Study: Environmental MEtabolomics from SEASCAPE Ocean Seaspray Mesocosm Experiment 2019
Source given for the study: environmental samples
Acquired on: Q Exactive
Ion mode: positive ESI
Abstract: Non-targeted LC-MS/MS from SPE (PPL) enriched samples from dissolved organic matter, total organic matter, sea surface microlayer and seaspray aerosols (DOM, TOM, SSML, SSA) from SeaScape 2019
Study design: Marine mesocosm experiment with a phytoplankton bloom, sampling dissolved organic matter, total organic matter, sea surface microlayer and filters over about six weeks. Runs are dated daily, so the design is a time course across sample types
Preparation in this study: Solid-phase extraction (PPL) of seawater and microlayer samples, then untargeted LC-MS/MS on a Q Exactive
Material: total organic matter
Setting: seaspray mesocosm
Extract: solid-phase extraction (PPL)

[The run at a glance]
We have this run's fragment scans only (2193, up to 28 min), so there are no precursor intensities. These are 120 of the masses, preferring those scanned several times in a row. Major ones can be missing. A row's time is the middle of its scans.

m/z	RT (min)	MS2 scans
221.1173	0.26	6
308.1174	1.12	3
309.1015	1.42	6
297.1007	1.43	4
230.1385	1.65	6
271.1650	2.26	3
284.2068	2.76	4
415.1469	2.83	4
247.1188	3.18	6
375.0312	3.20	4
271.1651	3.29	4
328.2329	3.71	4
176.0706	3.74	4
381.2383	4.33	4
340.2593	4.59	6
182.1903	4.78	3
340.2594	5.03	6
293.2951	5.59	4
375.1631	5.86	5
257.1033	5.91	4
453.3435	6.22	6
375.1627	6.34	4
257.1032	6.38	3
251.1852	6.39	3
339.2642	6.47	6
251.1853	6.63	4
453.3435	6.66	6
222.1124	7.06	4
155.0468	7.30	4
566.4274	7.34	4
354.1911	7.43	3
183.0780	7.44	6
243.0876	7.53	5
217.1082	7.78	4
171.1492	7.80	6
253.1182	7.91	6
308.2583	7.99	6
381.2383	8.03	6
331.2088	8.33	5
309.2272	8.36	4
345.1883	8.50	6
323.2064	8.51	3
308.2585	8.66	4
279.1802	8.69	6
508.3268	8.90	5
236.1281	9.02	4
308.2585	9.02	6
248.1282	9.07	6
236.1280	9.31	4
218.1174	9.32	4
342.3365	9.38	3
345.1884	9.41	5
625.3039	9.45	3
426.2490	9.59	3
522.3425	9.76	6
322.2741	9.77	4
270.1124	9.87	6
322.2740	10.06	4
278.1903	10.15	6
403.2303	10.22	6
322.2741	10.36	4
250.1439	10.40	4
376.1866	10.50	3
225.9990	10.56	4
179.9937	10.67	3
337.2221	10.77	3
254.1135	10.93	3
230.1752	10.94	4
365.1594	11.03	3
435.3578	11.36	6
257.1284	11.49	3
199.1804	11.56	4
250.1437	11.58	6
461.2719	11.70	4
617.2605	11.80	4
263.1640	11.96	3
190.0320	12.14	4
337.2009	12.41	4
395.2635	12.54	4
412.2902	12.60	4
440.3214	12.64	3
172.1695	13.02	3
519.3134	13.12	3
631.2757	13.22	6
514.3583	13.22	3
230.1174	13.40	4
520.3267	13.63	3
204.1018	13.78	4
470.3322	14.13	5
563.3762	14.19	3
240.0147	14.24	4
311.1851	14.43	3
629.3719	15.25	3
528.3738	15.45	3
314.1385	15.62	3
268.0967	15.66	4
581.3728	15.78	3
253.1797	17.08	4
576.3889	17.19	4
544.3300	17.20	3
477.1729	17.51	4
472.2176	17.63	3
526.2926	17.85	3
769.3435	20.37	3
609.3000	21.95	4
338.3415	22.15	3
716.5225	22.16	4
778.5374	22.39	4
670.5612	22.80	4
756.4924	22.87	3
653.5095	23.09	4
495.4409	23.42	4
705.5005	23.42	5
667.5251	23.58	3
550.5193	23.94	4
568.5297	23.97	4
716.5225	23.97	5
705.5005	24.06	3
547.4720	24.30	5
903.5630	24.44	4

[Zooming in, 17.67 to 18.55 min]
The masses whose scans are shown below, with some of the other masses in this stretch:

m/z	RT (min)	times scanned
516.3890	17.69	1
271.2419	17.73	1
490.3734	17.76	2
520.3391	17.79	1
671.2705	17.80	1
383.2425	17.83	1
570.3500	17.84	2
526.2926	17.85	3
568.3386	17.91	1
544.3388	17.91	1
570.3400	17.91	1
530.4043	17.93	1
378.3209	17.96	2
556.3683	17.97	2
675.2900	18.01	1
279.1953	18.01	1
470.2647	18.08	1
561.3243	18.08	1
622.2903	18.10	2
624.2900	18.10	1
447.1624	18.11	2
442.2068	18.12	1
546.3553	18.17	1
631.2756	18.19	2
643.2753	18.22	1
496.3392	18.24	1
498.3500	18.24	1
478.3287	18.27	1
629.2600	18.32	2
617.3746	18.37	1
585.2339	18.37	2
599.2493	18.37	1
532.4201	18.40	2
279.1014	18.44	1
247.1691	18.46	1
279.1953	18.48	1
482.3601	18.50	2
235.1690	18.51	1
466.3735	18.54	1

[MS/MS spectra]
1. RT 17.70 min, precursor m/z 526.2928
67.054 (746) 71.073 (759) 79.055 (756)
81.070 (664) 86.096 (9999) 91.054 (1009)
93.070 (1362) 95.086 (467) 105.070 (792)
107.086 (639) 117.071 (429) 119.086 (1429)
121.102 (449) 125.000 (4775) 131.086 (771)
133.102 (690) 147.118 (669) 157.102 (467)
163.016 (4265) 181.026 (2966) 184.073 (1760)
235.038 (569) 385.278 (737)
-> Ion formula probably C27H45NO7P+.
Peaks:
184.073 = C5H15NO4P+
181.026 = C5H10O5P+
163.016 = C5H8O4P+
147.118 = C11H15+
133.102 = C10H13+
131.086 = C10H11+
125.000 = C2H6O4P+
119.086 = C9H11+
117.071 = C9H9+
107.086 = C8H11+
105.070 = C8H9+
95.086 = C7H11+
93.070 = C7H9+
91.054 = C7H7+
86.096 = C5H12N+
81.070 = C6H9+
79.055 = C6H7+
67.054 = C5H7+

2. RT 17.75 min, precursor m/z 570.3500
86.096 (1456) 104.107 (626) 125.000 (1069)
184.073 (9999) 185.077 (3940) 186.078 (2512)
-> Low-mass fragments fit 104.107 C5H14NO+, 86.096 C5H12N+.

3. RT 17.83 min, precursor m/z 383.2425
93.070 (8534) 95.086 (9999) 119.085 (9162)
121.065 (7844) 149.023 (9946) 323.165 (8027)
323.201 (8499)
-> Ion formula probably C21H35O6+. This scan alone may not settle the call.
Peaks:
149.023 = C8H5O3+
121.065 = C8H9O+
119.085 = C9H11+
95.086 = C7H11+
93.070 = C7H9+

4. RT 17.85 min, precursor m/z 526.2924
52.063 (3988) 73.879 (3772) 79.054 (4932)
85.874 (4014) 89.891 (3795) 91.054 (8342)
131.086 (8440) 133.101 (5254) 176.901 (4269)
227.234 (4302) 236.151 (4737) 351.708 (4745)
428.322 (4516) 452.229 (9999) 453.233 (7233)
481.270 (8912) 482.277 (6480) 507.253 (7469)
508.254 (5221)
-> Ion formula probably C27H45NO7P+. This scan alone may not settle the call.

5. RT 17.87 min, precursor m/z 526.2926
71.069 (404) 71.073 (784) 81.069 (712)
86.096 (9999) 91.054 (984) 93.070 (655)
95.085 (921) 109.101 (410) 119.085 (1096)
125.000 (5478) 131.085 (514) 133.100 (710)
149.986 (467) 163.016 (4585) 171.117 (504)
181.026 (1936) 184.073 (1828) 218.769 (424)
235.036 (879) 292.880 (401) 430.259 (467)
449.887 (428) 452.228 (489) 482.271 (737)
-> Ion formula probably C27H45NO7P+. Likely class: Glycerophospholipids.
Peaks:
235.036 = C8H12O6P+
184.073 = C5H15NO4P+
181.026 = C5H10O5P+
171.117 = C13H15+
163.016 = C5H8O4P+
133.100 = C10H13+
131.085 = C10H11+
125.000 = C2H6O4P+
119.085 = C9H11+
109.101 = C8H13+
95.085 = C7H11+
93.070 = C7H9+
91.054 = C7H7+
86.096 = C5H12N+
81.069 = C6H9+

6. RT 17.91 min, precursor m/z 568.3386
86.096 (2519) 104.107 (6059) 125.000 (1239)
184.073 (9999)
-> Fragments are those of a lysophosphatidylcholine. Mass fits LPC 22:6, C30H50NO7P, as [M+H]+.
Peaks:
184.073 = C5H15NO4P+
125.000 = C2H6O4P+
104.107 = C5H14NO+
86.096 = C5H12N+

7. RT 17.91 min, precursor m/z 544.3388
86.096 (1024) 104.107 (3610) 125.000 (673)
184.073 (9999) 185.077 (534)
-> [M+H]+ of LPC 20:4, C28H50NO7P (rule-based lipid annotation).
Peaks:
184.073 = C5H15NO4P+
125.000 = C2H6O4P+
104.107 = C5H14NO+
86.096 = C5H12N+

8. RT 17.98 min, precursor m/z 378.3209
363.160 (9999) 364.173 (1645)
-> Ion formula probably C20H44NO5+. This scan alone may not settle the call.

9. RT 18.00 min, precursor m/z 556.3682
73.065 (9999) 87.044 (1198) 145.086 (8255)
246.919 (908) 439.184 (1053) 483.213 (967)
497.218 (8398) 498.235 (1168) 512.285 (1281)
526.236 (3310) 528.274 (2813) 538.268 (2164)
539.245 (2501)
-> Ion formula probably C26H54NO11+. This scan alone may not settle the call.

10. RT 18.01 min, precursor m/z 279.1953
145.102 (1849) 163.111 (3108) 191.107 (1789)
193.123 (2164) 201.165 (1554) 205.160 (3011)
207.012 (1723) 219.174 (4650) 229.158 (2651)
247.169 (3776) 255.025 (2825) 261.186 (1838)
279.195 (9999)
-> Ion formula C17H27O3+; adduct and structure open.
Peaks:
279.195 = precursor
261.186 = C17H25O2+ (H2O lost)
247.169 = C16H23O2+ (CH4O lost)
229.158 = C16H21O+
219.174 = C15H23O+ (C2H4O2 lost)
201.165 = C15H21+ (C2H6O3 lost)
193.123 = C12H17O2+ (C5H10O lost)
191.107 = C12H15O2+ (C5H12O lost)
163.111 = C11H15O+ (C6H12O2 lost)
145.102 = C11H13+ (C6H14O3 lost)

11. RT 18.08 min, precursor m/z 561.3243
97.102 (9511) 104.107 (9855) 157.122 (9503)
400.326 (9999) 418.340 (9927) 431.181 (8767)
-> Ion formula probably C26H50NaO11+. Another ion of the same compound would help confirm this.
Peaks:
157.122 = C9H17O2+
97.102 = C7H13+

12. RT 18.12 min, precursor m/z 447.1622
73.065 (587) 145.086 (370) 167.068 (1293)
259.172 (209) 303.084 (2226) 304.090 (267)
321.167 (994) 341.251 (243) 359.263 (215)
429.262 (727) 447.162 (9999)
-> Ion formula C21H28NaO9+; adduct and structure open.
Peaks:
447.162 = precursor
303.084 = C14H16NaO6+ (C7H12O3 lost)
167.068 = C7H12NaO3+
145.086 = C7H13O3+
73.065 = C4H9O+

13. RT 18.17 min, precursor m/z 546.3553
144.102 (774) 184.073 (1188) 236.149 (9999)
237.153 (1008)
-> Ion formula C28H53NO7P+; adduct and structure open.

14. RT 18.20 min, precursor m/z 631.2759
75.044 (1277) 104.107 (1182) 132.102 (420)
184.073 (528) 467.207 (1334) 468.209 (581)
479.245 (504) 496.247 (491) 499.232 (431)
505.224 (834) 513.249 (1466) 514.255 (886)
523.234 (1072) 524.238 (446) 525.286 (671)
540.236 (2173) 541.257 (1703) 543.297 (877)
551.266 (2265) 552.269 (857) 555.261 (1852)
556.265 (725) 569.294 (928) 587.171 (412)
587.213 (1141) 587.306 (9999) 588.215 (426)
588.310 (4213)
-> Low-mass fragments fit 104.107 C5H14NO+, 75.044 C3H7O2+.

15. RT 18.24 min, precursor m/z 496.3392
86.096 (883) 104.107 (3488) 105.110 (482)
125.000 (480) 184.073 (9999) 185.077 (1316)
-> [M+H]+ of LPC 16:0, C24H50NO7P (rule-based lipid annotation).
Peaks:
184.073 = C5H15NO4P+
125.000 = C2H6O4P+
104.107 = C5H14NO+
86.096 = C5H12N+

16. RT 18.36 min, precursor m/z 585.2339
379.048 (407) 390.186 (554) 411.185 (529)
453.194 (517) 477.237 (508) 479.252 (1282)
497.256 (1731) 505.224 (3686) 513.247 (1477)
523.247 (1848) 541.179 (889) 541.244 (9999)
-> Ion C32H33N4O7+, likely [M+H]+ of C32H32N4O7; structure open. This scan alone may not settle the call.
Peaks:
541.244 = C31H33N4O5+ (CO2 lost)
505.224 = C31H29N4O3+ (CH4O4 lost)
497.256 = C30H33N4O3+ (C2O4 lost)
411.185 = C30H23N2+
390.186 = C28H24NO+ (C4H9N3O6 lost)

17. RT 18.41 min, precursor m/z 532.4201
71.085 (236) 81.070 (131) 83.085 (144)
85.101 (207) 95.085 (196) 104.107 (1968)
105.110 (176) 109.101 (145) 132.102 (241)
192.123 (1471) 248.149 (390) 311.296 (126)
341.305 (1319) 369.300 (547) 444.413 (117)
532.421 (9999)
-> Ion formula probably C29H58NO7+. The call may need more than this one scan.
Peaks:
532.421 = precursor
369.300 = C22H41O4+ (C7H17NO3 lost)
341.305 = C21H41O3+ (C8H17NO4 lost)
248.149 = C11H22NO5+
192.123 = C8H18NO4+
109.101 = C8H13+
95.085 = C7H11+
85.101 = C6H13+
83.085 = C6H11+
81.070 = C6H9+
71.085 = C5H11+

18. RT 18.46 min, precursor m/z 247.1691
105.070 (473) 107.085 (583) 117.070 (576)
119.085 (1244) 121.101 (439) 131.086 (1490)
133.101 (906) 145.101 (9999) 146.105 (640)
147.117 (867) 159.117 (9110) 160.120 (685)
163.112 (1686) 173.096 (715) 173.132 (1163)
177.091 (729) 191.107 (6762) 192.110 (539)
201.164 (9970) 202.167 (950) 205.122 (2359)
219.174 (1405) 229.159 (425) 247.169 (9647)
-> Ion formula C16H23O2+; adduct and structure open.
Peaks:
247.169 = precursor
229.159 = C16H21O+ (H2O lost)
219.174 = C15H23O+ (CO lost)
205.122 = C13H17O2+ (C3H6 lost)
201.164 = C15H21+ (CH2O2 lost)
191.107 = C12H15O2+ (C4H8 lost)
177.091 = C11H13O2+ (C5H10 lost)
173.132 = C13H17+ (C3H6O2 lost)
173.096 = C12H13O+ (C4H10O lost)
163.112 = C11H15O+ (C5H8O lost)
159.117 = C12H15+ (C4H8O2 lost)
147.117 = C11H15+ (C5H8O2 lost)
145.101 = C11H13+ (C5H10O2 lost)
133.101 = C10H13+ (C6H10O2 lost)
131.086 = C10H11+ (C6H12O2 lost)
121.101 = C9H13+ (C7H10O2 lost)
119.085 = C9H11+ (C7H12O2 lost)
117.070 = C9H9+ (C7H14O2 lost)
107.085 = C8H11+ (C8H12O2 lost)
105.070 = C8H9+ (C8H14O2 lost)

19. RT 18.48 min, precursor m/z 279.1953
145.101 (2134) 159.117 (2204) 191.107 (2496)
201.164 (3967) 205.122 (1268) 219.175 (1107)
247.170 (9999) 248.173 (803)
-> Ion formula C17H27O3+; adduct and structure open.
Peaks:
247.170 = C16H23O2+ (CH4O lost)
219.175 = C15H23O+ (C2H4O2 lost)
205.122 = C13H17O2+ (C4H10O lost)
201.164 = C15H21+ (C2H6O3 lost)
191.107 = C12H15O2+ (C5H12O lost)
159.117 = C12H15+ (C5H12O3 lost)
145.101 = C11H13+ (C6H14O3 lost)

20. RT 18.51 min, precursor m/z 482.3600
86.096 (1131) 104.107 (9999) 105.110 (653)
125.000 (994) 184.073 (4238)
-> C24H52NO6P, seen as [M+H]+: LPC O-16:0.
Peaks:
184.073 = C5H15NO4P+
125.000 = C2H6O4P+
104.107 = C5H14NO+
86.096 = C5H12N+

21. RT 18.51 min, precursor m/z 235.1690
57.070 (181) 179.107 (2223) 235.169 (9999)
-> Best structure, with high confidence: 3,5-Ditert-butyl-4-hydroxybenzaldehyde, CC(C)(C)c1cc(C=O)cc(C(C)(C)C)c1O (C15H22O2, [M+H]+).
Peaks:
235.169 = precursor
179.107 = C11H15O2+ from *c1cc(C=O)cc(C(C)(C)C)c1O
57.070 = C4H9+ from *C(C)(C)C
Ranked candidates for C15H22O2 [M+H]+:
3,5-Ditert-butyl-4-hydroxybenzaldehyde, CC(C)(C)c1cc(C=O)cc(C(C)(C)C)c1O 0.91
3,5-Di-tert-butylsalicylaldehyde, CC(C)(C)c1cc(C=O)c(O)c(C(C)(C)C)c1 0.05
not listed 0.04

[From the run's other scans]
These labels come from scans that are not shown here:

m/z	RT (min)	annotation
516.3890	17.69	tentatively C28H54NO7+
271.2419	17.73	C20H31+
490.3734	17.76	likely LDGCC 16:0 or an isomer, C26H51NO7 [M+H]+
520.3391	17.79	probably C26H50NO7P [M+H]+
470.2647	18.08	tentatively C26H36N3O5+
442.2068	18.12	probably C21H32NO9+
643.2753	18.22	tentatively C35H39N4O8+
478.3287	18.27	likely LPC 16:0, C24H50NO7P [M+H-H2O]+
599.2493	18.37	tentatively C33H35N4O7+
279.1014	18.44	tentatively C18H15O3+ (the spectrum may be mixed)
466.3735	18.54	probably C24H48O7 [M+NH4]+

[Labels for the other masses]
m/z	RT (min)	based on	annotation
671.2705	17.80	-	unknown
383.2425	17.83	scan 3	tentatively C21H35O6+
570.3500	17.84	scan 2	unknown
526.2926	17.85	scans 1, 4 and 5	tentatively C27H45NO7P+
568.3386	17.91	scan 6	LPC 22:6, C30H50NO7P [M+H]+
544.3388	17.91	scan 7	LPC 20:4, C28H50NO7P [M+H]+
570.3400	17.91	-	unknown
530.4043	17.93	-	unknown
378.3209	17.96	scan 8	tentatively C20H44NO5+
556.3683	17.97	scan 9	tentatively C26H54NO11+
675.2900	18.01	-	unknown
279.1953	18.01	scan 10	C17H27O3+
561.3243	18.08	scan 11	tentatively C26H50NaO11+
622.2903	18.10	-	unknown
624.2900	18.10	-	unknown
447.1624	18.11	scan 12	C21H28NaO9+
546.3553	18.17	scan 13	probably C28H53NO7P+
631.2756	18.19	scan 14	unknown
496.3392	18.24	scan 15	LPC 16:0, C24H50NO7P [M+H]+
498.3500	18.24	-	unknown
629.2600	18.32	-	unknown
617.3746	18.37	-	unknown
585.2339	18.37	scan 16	probably C32H32N4O7 [M+H]+
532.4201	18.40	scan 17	tentatively C29H58NO7+
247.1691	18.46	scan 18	C16H23O2+
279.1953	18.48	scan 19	C17H27O3+
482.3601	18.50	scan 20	putatively LPC O-16:0, C24H52NO6P [M+H]+
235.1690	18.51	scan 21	3,5-Ditert-butyl-4-hydroxybenzaldehyde, C15H22O2 [M+H]+, usually a lab contaminant